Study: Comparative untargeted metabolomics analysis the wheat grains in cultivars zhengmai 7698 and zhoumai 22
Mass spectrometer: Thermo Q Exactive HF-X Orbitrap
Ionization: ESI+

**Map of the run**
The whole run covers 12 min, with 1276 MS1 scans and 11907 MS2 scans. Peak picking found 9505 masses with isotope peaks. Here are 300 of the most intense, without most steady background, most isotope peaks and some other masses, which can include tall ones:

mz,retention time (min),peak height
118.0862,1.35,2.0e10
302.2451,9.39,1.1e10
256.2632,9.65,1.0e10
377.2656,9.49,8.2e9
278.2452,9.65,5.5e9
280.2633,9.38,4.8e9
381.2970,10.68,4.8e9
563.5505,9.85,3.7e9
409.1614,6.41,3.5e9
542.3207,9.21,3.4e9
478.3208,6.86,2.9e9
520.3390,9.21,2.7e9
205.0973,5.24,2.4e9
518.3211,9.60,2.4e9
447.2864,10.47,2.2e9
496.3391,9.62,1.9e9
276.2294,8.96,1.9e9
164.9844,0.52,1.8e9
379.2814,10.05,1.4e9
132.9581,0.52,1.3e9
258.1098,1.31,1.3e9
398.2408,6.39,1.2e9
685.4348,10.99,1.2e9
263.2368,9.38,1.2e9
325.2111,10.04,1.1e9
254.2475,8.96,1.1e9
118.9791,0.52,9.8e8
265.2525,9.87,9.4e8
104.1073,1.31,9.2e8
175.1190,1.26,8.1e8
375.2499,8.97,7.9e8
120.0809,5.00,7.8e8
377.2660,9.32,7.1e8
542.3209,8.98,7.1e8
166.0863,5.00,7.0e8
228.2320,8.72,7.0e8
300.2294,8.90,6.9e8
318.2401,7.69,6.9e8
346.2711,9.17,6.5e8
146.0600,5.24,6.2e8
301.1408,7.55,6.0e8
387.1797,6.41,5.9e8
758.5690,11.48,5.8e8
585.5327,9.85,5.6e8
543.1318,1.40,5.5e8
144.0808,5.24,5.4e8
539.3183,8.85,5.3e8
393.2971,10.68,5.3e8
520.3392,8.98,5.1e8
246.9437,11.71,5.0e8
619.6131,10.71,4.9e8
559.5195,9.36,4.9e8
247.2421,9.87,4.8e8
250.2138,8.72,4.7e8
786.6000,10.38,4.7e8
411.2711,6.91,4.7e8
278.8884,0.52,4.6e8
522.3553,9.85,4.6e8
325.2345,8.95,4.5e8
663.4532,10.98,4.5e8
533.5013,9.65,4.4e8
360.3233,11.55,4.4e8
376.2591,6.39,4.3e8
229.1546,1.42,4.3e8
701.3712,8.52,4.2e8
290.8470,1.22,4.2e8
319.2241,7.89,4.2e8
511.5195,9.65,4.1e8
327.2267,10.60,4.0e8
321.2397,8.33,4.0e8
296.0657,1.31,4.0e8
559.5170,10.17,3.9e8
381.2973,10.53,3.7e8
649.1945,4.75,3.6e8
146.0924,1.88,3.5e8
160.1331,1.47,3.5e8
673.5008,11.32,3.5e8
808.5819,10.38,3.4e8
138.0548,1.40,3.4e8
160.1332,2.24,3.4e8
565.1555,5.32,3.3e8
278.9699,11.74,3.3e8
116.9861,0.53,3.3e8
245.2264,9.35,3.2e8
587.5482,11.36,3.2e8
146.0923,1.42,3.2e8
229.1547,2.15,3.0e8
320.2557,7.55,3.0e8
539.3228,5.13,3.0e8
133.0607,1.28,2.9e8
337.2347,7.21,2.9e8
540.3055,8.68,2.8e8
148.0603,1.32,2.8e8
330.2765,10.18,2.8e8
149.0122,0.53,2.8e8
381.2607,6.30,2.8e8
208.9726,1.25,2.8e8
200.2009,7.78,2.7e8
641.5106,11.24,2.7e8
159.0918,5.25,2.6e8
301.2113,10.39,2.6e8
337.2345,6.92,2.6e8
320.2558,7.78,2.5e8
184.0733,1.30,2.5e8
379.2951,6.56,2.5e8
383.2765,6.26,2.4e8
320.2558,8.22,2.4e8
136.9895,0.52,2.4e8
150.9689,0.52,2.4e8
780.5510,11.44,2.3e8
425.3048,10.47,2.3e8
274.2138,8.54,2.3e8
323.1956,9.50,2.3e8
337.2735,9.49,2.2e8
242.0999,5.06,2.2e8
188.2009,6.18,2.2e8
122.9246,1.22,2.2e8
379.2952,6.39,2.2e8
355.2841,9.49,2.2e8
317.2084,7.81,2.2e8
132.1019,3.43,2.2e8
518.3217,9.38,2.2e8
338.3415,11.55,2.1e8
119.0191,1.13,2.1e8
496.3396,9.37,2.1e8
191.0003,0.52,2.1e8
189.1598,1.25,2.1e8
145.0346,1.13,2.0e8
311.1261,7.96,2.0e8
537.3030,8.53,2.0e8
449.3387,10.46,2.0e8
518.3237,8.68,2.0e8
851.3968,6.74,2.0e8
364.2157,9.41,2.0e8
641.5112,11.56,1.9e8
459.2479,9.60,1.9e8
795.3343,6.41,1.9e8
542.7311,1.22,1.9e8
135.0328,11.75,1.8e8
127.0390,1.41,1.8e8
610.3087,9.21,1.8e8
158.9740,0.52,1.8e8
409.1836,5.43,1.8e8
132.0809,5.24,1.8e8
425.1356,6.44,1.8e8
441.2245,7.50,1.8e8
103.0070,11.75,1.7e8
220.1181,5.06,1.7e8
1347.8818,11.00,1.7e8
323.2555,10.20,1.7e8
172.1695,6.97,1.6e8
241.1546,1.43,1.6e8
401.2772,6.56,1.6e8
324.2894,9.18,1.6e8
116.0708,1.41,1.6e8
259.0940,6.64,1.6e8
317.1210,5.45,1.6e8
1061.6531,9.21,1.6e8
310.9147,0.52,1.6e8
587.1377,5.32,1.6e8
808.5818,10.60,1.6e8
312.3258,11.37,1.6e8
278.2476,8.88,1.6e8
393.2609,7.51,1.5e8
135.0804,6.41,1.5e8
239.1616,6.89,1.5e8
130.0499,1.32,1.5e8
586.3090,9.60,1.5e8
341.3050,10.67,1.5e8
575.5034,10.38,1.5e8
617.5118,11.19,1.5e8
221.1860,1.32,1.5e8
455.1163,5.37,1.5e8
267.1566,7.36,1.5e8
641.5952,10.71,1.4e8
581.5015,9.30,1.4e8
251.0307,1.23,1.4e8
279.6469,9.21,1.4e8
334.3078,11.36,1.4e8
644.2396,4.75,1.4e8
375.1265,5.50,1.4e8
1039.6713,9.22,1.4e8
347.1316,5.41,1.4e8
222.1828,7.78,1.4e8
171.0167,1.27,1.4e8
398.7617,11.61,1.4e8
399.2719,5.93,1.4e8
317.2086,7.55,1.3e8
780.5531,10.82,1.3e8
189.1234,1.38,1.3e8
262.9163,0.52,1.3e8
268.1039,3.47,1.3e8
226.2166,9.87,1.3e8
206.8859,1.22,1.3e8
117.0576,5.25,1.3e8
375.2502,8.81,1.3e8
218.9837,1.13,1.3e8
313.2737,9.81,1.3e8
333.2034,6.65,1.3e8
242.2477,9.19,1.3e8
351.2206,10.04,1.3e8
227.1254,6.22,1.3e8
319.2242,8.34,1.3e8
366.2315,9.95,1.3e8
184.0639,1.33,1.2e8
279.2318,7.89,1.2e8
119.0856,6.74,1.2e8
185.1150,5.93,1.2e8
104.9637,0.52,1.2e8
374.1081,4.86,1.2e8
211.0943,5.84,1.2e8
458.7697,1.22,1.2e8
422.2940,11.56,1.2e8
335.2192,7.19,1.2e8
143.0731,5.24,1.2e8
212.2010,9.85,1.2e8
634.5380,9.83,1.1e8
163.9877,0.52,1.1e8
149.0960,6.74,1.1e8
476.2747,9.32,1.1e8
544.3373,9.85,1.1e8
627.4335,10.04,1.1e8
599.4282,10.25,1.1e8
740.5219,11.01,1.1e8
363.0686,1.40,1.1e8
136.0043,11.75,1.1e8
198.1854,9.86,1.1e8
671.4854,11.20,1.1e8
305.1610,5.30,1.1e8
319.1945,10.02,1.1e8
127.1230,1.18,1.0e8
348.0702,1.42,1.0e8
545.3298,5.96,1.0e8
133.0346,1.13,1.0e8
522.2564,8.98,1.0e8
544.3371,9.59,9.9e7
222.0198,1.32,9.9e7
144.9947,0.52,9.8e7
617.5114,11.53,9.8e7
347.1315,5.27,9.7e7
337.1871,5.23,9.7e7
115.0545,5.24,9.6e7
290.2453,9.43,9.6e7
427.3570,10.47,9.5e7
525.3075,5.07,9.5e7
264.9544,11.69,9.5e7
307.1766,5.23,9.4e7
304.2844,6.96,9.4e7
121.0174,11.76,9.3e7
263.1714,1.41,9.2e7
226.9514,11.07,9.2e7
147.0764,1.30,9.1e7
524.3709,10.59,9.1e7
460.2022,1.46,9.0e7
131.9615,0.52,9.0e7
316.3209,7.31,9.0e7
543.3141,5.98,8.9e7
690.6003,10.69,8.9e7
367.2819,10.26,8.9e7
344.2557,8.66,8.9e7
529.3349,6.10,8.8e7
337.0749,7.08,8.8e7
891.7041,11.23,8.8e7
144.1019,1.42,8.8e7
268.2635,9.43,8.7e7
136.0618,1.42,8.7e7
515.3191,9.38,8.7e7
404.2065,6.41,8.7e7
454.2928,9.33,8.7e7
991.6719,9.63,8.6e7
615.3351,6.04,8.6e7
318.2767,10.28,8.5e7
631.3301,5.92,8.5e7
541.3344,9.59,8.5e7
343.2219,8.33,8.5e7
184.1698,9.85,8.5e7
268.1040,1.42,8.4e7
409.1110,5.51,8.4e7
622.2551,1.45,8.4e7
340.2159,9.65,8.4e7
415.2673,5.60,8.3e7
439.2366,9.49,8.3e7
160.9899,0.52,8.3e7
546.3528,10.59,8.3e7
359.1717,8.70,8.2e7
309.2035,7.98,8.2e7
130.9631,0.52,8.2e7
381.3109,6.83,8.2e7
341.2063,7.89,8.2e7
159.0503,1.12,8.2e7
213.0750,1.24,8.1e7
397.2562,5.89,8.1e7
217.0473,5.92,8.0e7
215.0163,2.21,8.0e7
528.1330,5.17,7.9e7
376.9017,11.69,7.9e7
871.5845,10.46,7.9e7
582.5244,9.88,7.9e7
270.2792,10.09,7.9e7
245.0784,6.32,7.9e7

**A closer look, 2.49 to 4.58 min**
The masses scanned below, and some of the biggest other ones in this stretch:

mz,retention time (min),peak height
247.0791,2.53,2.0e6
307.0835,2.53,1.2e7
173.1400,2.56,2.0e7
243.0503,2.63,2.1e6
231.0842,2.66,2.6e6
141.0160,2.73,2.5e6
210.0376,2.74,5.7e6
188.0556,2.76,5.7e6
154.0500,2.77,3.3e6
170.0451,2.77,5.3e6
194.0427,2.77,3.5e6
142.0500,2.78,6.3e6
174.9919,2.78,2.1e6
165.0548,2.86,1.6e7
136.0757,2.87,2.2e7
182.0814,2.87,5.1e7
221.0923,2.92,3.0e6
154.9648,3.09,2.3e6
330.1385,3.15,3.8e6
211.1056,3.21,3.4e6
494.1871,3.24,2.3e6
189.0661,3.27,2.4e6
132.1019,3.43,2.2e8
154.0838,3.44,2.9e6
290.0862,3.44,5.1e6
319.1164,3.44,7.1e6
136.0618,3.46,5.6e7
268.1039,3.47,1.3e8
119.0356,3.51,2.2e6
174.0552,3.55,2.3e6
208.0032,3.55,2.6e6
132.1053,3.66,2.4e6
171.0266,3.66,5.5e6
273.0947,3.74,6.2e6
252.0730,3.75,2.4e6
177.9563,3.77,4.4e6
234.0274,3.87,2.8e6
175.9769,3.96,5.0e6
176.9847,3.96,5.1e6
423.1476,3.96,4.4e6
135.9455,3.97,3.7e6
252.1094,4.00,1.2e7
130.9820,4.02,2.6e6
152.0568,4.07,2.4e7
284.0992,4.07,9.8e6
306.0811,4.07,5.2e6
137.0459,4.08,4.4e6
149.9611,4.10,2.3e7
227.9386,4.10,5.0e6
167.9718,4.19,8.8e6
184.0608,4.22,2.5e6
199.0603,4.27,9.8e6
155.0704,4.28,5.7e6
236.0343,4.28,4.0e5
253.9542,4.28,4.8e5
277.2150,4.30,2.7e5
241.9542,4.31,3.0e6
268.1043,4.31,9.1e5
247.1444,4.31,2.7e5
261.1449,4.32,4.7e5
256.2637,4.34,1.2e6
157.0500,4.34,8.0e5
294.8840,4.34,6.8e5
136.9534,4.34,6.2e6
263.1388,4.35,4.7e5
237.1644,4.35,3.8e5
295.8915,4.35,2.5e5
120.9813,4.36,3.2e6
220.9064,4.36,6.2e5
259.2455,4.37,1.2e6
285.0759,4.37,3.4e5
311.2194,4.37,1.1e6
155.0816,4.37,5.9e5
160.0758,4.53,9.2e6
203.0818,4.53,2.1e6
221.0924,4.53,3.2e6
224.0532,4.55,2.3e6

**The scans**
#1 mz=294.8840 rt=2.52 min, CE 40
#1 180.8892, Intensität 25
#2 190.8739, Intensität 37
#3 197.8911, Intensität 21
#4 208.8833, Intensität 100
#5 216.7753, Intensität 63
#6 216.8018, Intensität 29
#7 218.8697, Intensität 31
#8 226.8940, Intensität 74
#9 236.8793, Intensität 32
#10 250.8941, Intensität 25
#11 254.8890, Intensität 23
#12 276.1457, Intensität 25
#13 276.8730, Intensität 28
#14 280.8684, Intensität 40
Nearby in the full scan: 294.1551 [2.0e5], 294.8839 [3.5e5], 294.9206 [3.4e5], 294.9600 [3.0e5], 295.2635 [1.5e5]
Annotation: Reads as inorganic or metal-containing ion. (p = 0.80) The spectrum may be mixed.

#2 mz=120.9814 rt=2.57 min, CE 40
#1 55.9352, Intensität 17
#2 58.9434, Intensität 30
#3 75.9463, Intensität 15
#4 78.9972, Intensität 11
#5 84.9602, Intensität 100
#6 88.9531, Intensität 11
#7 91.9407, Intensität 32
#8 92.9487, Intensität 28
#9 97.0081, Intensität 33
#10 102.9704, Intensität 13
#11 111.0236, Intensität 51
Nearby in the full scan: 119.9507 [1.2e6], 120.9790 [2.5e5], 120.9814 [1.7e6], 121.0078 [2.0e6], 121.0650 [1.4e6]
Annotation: Reads as inorganic or metal-containing ion. (p = 0.80) The spectrum may be mixed.

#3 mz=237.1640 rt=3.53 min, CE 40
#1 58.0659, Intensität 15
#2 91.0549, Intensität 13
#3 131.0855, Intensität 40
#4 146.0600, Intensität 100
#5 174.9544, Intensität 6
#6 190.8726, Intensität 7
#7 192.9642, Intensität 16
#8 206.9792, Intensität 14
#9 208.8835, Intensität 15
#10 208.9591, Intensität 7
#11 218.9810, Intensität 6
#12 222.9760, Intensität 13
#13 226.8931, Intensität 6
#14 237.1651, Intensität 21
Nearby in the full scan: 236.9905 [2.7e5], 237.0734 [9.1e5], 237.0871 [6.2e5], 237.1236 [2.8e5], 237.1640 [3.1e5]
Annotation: Low-mass fragments fit 131.0855 C10H11+, 91.0549 C7H7+, 58.0659 C3H8N+. The spectrum may be mixed.

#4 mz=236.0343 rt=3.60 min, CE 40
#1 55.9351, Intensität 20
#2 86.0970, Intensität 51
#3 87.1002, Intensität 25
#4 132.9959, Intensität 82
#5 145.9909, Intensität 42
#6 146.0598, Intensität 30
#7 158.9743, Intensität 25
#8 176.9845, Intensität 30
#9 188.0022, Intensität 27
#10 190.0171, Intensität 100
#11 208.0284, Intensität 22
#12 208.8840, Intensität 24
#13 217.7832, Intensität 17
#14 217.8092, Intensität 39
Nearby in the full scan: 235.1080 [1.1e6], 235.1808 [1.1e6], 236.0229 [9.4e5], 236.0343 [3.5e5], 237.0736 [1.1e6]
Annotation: Likely iron adduct ion: FeC8H15NO2Na+. (p = 0.84) The spectrum may be mixed.

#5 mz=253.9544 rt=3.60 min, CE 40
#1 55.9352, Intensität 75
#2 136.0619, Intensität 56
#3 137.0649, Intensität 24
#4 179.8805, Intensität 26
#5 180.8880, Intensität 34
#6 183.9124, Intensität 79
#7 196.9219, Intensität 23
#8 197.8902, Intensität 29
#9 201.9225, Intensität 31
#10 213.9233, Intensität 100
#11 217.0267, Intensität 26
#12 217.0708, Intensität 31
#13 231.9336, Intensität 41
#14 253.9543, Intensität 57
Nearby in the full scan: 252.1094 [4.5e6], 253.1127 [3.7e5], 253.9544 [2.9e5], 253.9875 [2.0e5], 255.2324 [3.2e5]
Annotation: Reads as inorganic or metal-containing ion. (p = 0.80) The spectrum may be mixed.

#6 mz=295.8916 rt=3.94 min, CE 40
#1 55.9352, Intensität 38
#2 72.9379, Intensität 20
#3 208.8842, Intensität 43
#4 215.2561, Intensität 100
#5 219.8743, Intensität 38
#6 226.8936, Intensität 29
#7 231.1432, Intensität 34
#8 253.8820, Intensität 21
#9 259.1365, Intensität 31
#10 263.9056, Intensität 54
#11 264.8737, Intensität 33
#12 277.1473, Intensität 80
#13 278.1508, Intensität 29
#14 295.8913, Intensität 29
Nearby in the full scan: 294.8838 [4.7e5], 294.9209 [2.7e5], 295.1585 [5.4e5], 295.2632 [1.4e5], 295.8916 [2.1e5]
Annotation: Reads as inorganic or metal-containing ion. A better scan would help confirm this. (p = 0.78) The spectrum may be mixed.

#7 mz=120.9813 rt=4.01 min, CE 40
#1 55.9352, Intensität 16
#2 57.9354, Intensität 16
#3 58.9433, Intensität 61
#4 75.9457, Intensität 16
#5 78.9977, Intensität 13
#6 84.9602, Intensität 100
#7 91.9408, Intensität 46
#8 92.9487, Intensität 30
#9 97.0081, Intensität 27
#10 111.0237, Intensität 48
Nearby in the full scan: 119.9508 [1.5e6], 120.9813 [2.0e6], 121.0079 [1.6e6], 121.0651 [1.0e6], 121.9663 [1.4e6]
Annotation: Reads as inorganic or metal-containing ion. (p = 0.80) The spectrum may be mixed.

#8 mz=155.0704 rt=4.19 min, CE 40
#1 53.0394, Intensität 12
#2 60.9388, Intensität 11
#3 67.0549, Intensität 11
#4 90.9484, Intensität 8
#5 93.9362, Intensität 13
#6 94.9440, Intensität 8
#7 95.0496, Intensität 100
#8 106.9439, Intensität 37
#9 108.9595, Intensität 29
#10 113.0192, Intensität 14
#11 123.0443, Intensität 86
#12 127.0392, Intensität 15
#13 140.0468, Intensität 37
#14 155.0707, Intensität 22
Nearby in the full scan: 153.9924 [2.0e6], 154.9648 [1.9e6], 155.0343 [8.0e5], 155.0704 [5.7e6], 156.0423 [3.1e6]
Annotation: Ion C8H11O3+, likely [M+H]+ of C8H10O3; structure open. (p = 0.99).
Possible structures for C8H10O3 [M+H]+ (probability): Syringol, COc1cccc(OC)c1O, p=0.12; other, p=0.88
Peak assignments: 53.0394 C4H5+; 67.0549 C5H7+ (C3H4O3 lost); 95.0496 C6H7O+ (C2H4O2 lost); 123.0443 C7H7O2+ (CH4O lost); 127.0392 C6H7O3+ (C2H4 lost); 140.0468 C7H8O3+•; 155.0707 precursor

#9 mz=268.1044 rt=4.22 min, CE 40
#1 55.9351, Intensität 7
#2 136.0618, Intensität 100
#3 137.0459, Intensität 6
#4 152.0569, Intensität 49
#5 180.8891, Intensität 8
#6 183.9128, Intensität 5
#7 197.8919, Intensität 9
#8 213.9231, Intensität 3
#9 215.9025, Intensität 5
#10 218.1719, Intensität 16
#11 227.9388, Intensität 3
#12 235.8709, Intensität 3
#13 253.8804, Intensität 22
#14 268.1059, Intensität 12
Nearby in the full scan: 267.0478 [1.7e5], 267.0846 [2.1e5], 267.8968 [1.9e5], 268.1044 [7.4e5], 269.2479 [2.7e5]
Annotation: [M+H]+ of C10H13N5O4; a weak lead is Adenosine, Nc1ncnc2c1ncn2C1OC(CO)C(O)C1O or something close to it. (p = 0.58). Likely class: Purine nucleosides.
Possible structures for C10H13N5O4 [M+H]+ (probability): Adenosine, Nc1ncnc2c1ncn2C1OC(CO)C(O)C1O, p=0.35; 2-(6-aminopurin-9-yl)oxane-3,4,5-triol, Nc1ncnc2c1ncn2C1OCC(O)C(O)C1O, p=0.03; other, p=0.62
Peak assignments: 136.0618 C5H6N5+; 137.0459 C5H5N4O+; 152.0569 C5H6N5O+; 268.1059 precursor

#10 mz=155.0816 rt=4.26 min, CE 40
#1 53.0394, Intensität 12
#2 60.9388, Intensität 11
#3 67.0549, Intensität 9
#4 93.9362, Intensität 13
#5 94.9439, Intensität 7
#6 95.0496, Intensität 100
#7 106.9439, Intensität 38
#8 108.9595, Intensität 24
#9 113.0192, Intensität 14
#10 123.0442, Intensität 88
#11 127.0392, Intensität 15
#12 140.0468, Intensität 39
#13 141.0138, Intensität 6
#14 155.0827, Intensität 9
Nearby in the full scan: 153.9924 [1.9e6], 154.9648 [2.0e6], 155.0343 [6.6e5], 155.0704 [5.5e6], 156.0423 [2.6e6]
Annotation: Best ion formula, uncertain: C7H11N2O2+. The spectrum may be mixed.

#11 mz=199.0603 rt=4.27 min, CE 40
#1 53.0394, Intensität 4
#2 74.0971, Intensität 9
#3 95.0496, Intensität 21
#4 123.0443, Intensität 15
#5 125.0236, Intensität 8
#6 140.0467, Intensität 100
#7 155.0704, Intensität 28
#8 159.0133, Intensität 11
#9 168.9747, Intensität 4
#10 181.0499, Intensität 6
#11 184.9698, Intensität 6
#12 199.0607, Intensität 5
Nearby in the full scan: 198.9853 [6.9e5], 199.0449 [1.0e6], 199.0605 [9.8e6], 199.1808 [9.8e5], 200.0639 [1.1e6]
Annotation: Putatively Syringic acid (C9H10O5, [M+H]+): COc1cc(C(=O)O)cc(OC)c1O. Class: Benzenoids > Benzene and substituted derivatives.
Peak assignments: 53.0394 C4H5+; 95.0496 C6H7O+; 123.0443 C7H7O2+ (C2H4O3 lost); 125.0236 C6H5O3+ (C3H6O2 lost); 140.0467 C7H8O3+•; 155.0704 C8H11O3+ (CO2 lost); 181.0499 C9H9O4+ (H2O lost); 199.0607 precursor

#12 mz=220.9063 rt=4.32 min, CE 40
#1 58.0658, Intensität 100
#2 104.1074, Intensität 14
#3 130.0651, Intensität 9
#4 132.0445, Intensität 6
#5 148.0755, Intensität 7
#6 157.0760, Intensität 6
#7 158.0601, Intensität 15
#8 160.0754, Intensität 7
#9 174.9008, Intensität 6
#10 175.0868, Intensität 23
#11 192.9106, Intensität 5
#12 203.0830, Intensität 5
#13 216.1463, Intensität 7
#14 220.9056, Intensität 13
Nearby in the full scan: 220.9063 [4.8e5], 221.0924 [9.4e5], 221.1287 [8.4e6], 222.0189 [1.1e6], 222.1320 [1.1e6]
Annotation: No confident match or formula. The spectrum may be mixed.

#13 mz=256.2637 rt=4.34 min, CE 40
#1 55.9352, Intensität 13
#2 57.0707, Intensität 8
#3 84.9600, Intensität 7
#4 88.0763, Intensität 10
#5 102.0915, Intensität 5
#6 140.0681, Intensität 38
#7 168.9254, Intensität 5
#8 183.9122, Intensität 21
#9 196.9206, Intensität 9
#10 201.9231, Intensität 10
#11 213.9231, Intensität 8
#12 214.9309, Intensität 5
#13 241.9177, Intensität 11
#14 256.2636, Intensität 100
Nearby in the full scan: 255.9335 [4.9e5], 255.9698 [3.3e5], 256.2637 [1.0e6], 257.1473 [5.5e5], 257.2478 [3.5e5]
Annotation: Ion C16H34NO+, likely [M+H]+ of C16H33NO; structure open. The spectrum may be mixed.

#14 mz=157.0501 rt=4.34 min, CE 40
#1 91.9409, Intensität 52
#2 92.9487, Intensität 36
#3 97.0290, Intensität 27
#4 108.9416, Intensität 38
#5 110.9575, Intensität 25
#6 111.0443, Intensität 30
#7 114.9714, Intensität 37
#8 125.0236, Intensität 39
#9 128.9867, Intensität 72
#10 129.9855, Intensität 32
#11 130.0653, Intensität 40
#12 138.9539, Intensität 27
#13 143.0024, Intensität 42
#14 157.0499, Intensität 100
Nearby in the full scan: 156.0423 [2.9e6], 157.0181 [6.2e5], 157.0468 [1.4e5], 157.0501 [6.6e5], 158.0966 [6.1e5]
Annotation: Mass differences fit CH4O to 125.0236, CH2O2 to 111.0443, C2H4O2 to 97.0290. Low-mass fragments fit 125.0236 C6H5O3+, 111.0443 C6H7O2+, 97.0290 C5H5O2+. The spectrum may be mixed.

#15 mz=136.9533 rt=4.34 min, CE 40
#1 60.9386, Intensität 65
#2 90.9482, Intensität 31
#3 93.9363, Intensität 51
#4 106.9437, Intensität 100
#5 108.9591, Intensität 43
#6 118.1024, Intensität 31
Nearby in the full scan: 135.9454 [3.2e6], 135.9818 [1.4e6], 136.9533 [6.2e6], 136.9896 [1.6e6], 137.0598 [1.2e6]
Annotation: Reads as inorganic or metal-containing ion. (p = 0.80)

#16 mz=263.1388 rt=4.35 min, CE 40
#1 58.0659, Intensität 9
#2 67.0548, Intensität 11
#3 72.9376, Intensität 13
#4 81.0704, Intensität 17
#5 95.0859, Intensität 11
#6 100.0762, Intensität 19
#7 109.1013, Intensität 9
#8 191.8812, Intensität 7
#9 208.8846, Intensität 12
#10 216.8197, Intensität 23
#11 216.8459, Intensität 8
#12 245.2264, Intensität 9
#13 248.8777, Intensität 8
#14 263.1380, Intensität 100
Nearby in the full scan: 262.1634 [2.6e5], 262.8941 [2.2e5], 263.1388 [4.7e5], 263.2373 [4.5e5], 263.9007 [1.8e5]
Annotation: Low-mass fragments fit 109.1013 C8H13+, 100.0762 C5H10NO+, 95.0859 C7H11+, 81.0704 C6H9+, 67.0548 C5H7+, 58.0659 C3H8N+. The spectrum may be mixed.

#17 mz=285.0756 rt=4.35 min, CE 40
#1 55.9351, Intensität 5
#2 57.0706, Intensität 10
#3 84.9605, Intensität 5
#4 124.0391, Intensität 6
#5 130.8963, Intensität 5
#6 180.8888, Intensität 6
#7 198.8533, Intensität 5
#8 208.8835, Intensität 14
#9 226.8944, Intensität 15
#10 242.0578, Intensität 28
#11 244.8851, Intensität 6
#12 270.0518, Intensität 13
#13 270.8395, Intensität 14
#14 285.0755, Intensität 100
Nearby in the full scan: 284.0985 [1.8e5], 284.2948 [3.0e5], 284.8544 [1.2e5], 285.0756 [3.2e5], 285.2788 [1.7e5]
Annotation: [M+H]+ of C16H12O5; a weak lead is Genkwanin, COc1cc(O)c2c(=O)cc(-c3ccc(O)cc3)oc2c1 or something close to it. The spectrum may be mixed.

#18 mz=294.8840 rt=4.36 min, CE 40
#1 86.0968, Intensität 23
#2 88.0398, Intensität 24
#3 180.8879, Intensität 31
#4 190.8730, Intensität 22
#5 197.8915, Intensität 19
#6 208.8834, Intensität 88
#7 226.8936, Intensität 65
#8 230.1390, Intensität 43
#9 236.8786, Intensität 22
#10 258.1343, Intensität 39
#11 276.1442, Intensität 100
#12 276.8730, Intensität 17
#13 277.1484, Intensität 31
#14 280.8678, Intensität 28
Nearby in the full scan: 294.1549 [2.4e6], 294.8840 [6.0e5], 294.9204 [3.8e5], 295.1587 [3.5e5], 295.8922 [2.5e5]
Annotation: Likely iron adduct ion: Fe2C4H7O8+. (p = 0.70) The spectrum may be mixed.

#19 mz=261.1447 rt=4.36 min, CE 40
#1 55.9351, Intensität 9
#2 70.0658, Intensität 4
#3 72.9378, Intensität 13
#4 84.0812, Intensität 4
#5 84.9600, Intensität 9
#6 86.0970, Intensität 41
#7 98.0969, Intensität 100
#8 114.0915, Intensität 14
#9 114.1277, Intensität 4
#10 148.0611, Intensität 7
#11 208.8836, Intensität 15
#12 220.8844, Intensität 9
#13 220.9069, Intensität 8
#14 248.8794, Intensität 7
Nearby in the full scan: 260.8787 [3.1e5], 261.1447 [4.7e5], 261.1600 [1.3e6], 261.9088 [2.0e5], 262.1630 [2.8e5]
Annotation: Best ion formula, uncertain: C11H21N2O5+. The call may need more than this one scan. (p = 0.80) The spectrum may be mixed.
Peak assignments: 70.0658 C4H8N+; 84.0812 C5H10N+; 86.0970 C5H12N+; 98.0969 C6H12N+; 114.0915 C6H12NO+; 148.0611 C5H10NO4+

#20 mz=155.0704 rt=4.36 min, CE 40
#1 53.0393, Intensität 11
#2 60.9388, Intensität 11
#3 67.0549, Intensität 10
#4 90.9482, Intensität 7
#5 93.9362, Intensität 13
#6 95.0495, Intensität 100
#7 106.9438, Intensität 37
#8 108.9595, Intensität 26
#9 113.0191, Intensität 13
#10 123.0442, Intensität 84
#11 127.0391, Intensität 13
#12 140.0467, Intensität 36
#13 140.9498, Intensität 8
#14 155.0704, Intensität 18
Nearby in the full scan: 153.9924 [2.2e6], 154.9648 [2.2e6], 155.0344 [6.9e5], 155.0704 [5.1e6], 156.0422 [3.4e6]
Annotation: Ion C8H11O3+, likely [M+H]+ of C8H10O3; structure open. (p = 0.99).
Possible structures for C8H10O3 [M+H]+ (probability): Syringol, COc1cccc(OC)c1O, p=0.12; other, p=0.88
Peak assignments: 53.0393 C4H5+; 67.0549 C5H7+ (C3H4O3 lost); 95.0495 C6H7O+ (C2H4O2 lost); 123.0442 C7H7O2+ (CH4O lost); 127.0391 C6H7O3+ (C2H4 lost); 140.0467 C7H8O3+•; 155.0704 precursor

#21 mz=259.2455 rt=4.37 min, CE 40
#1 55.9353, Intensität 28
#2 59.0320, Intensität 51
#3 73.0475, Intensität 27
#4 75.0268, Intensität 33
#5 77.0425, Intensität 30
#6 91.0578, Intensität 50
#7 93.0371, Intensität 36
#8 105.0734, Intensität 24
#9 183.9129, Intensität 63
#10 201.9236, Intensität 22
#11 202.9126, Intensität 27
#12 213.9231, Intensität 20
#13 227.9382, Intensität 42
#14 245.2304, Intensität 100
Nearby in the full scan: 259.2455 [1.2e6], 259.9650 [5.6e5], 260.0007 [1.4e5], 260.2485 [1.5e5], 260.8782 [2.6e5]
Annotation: Unknown.

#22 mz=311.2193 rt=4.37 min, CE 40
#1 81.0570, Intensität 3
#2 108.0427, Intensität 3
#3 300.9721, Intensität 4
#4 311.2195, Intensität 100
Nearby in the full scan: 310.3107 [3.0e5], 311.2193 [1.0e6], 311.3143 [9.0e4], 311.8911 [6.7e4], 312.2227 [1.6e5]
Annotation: Best ion formula, uncertain: C16H32NaO4+. This ion alone may not settle the call.

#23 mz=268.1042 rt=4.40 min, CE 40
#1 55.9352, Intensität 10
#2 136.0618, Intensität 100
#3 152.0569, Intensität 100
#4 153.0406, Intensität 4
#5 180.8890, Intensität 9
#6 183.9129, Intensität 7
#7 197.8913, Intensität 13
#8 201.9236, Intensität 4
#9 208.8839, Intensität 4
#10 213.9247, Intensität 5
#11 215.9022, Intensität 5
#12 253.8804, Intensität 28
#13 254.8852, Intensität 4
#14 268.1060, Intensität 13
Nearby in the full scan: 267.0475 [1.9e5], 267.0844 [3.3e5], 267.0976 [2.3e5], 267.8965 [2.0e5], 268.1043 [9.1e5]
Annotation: [M+H]+ of C10H13N5O4; a weak lead is Adenosine, Nc1ncnc2c1ncn2C1OC(CO)C(O)C1O or something close to it. (p = 0.58). Likely class: Purine nucleosides.
Possible structures for C10H13N5O4 [M+H]+ (probability): Adenosine, Nc1ncnc2c1ncn2C1OC(CO)C(O)C1O, p=0.35; 2-(6-aminopurin-9-yl)oxane-3,4,5-triol, Nc1ncnc2c1ncn2C1OCC(O)C(O)C1O, p=0.03; other, p=0.62
Peak assignments: 136.0618 C5H6N5+; 152.0569 C5H6N5O+; 153.0406 C5H5N4O2+; 268.1060 precursor

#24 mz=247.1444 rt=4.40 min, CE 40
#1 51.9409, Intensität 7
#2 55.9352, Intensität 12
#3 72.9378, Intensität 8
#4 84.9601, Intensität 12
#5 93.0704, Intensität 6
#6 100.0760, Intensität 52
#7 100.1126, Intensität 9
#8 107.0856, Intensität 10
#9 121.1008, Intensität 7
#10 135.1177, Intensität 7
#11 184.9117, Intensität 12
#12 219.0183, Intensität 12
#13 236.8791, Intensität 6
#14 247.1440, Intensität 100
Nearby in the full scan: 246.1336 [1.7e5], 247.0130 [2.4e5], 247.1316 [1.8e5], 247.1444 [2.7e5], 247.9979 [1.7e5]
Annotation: Ranked ion formulas (unconfirmed): C14H19N2O2+, score 0.53. The first would be C14H18N2O2 as [M+H]+. Under C14H19N2O2+: assigned ions: 135.1177 C10H15+, 121.1008 C9H13+, 107.0856 C8H11+, 100.1126 C6H14N+, 100.0760 C5H10NO+, 93.0704 C7H9+. The spectrum may be mixed.

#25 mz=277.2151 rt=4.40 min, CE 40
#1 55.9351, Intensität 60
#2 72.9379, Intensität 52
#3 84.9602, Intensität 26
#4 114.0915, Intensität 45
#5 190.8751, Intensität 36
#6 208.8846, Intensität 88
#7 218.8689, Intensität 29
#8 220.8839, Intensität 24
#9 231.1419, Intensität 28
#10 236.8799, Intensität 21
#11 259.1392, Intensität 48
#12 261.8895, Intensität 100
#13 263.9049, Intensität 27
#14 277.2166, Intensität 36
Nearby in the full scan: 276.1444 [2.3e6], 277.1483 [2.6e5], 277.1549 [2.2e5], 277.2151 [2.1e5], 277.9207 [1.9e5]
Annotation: Reads as inorganic or metal-containing ion. (p = 0.80) The spectrum may be mixed.

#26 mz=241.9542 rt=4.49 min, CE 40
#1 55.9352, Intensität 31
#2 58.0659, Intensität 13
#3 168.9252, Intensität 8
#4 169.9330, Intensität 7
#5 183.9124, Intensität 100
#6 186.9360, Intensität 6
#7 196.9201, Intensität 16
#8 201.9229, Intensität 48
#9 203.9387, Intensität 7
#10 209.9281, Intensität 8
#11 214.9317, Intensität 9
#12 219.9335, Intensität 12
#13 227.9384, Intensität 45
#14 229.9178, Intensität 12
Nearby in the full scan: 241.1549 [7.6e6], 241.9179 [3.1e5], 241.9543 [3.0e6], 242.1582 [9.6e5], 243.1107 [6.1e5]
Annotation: Reads as inorganic or metal-containing ion. (p = 0.80)

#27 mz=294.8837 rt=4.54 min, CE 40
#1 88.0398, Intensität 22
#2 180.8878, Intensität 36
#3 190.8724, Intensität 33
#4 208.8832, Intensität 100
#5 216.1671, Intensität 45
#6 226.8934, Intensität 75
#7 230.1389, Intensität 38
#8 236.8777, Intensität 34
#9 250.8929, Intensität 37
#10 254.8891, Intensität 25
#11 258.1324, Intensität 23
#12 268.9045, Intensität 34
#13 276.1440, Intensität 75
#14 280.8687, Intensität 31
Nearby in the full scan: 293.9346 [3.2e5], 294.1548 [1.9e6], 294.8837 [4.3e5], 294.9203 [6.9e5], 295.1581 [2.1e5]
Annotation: Likely iron adduct ion: Fe2C4H7O8+. (p = 0.70) The spectrum may be mixed.

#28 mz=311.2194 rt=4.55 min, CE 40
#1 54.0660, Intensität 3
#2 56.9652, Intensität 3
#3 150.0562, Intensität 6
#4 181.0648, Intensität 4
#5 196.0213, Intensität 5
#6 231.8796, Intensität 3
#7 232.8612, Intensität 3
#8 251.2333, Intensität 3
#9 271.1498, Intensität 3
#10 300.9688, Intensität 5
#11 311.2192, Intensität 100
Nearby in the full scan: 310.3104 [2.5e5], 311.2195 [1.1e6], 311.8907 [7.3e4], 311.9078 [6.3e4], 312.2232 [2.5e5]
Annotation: Best ion formula, uncertain: C16H32NaO4+. This ion alone may not settle the call.

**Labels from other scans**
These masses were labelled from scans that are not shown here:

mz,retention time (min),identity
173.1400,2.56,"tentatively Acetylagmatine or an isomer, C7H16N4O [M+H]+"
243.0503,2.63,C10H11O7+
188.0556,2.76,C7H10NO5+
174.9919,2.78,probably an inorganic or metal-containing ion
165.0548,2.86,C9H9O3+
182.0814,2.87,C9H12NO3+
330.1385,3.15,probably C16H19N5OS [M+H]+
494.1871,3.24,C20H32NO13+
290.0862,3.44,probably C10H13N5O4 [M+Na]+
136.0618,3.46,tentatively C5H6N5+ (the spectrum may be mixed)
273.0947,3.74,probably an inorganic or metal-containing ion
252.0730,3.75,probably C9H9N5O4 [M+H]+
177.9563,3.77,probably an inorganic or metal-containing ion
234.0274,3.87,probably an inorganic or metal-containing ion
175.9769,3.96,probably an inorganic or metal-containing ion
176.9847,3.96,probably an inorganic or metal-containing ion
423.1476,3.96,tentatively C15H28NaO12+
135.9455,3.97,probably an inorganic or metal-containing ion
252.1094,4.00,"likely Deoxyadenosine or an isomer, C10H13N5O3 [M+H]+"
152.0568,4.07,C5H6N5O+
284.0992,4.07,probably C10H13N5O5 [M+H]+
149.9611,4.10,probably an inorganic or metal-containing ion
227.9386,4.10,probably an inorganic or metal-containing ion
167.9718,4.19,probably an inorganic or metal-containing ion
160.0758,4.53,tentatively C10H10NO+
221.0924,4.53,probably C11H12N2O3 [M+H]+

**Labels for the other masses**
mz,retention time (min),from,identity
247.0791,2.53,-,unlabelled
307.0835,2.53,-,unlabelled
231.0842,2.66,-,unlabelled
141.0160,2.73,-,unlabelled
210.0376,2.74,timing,probably [M+Na]+ of the molecule that gives 188.0556 (C7H9NO5)
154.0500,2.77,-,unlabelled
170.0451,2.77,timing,probably [M+H-H2O]+ of the molecule that gives 188.0556 (C7H9NO5)
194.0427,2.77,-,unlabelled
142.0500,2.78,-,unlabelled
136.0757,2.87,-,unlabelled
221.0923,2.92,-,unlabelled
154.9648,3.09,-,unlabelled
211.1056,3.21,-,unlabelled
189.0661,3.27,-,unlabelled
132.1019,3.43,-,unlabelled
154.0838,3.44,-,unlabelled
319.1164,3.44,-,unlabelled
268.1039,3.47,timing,probably [M+H]+ of the molecule that gives 290.0862 (C10H13N5O4)
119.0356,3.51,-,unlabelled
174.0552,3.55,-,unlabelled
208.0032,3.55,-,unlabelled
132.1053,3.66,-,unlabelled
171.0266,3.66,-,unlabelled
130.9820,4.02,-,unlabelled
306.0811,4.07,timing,probably [M+Na]+ of the molecule that gives 284.0992 (C10H13N5O5)
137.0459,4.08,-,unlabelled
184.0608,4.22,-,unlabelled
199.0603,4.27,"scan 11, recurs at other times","putatively Syringic acid, C9H10O5 [M+H]+ (perhaps background, or a peak's tail)"
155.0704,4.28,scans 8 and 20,probably C8H10O3 [M+H]+
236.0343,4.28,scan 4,probably an iron adduct ion
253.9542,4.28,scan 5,probably an inorganic or metal-containing ion
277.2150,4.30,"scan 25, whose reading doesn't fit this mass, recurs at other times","unlabelled (perhaps background, or a peak's tail)"
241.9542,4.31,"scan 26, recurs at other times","probably an inorganic or metal-containing ion (perhaps background, or a peak's tail)"
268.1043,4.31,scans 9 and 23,"tentatively Adenosine or an isomer, C10H13N5O4 [M+H]+"
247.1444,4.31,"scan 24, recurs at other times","unlabelled (perhaps background, or a peak's tail)"
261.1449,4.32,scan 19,tentatively C11H21N2O5+ (the spectrum may be mixed)
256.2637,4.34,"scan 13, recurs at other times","probably C16H33NO [M+H]+ (the spectrum may be mixed) (perhaps background, or a peak's tail)"
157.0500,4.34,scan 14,unlabelled
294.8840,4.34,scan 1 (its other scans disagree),probably an inorganic or metal-containing ion
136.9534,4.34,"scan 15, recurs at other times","probably an inorganic or metal-containing ion (perhaps background, or a peak's tail)"
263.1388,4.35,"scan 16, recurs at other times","unlabelled (perhaps background, or a peak's tail)"
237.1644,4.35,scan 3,unlabelled
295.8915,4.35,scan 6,probably an inorganic or metal-containing ion
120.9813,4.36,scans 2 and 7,probably an inorganic or metal-containing ion
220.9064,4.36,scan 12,unlabelled
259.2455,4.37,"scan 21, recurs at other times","unlabelled (perhaps background, or a peak's tail)"
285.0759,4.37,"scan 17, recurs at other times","tentatively Genkwanin or an isomer, C16H12O5 [M+H]+ (the spectrum may be mixed) (perhaps background, or a peak's tail)"
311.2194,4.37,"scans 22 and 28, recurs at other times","tentatively C16H32NaO4+ (perhaps background, or a peak's tail)"
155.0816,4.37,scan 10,tentatively C7H11N2O2+ (the spectrum may be mixed)
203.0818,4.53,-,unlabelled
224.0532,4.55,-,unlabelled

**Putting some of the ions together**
- At 2.76 min, 3 masses probably come from one molecule, C7H9NO5: 188.0556 [M+H]+, 210.0376 [M+Na]+ and 170.0451 [M+H-H2O]+.
- At 3.44 min, 2 masses probably come from one molecule, C10H13N5O4: 290.0862 [M+Na]+ and 268.1039 [M+H]+.
- At 4.07 min, 2 masses probably come from one molecule, C10H13N5O5: 284.0992 [M+H]+ and 306.0811 [M+Na]+.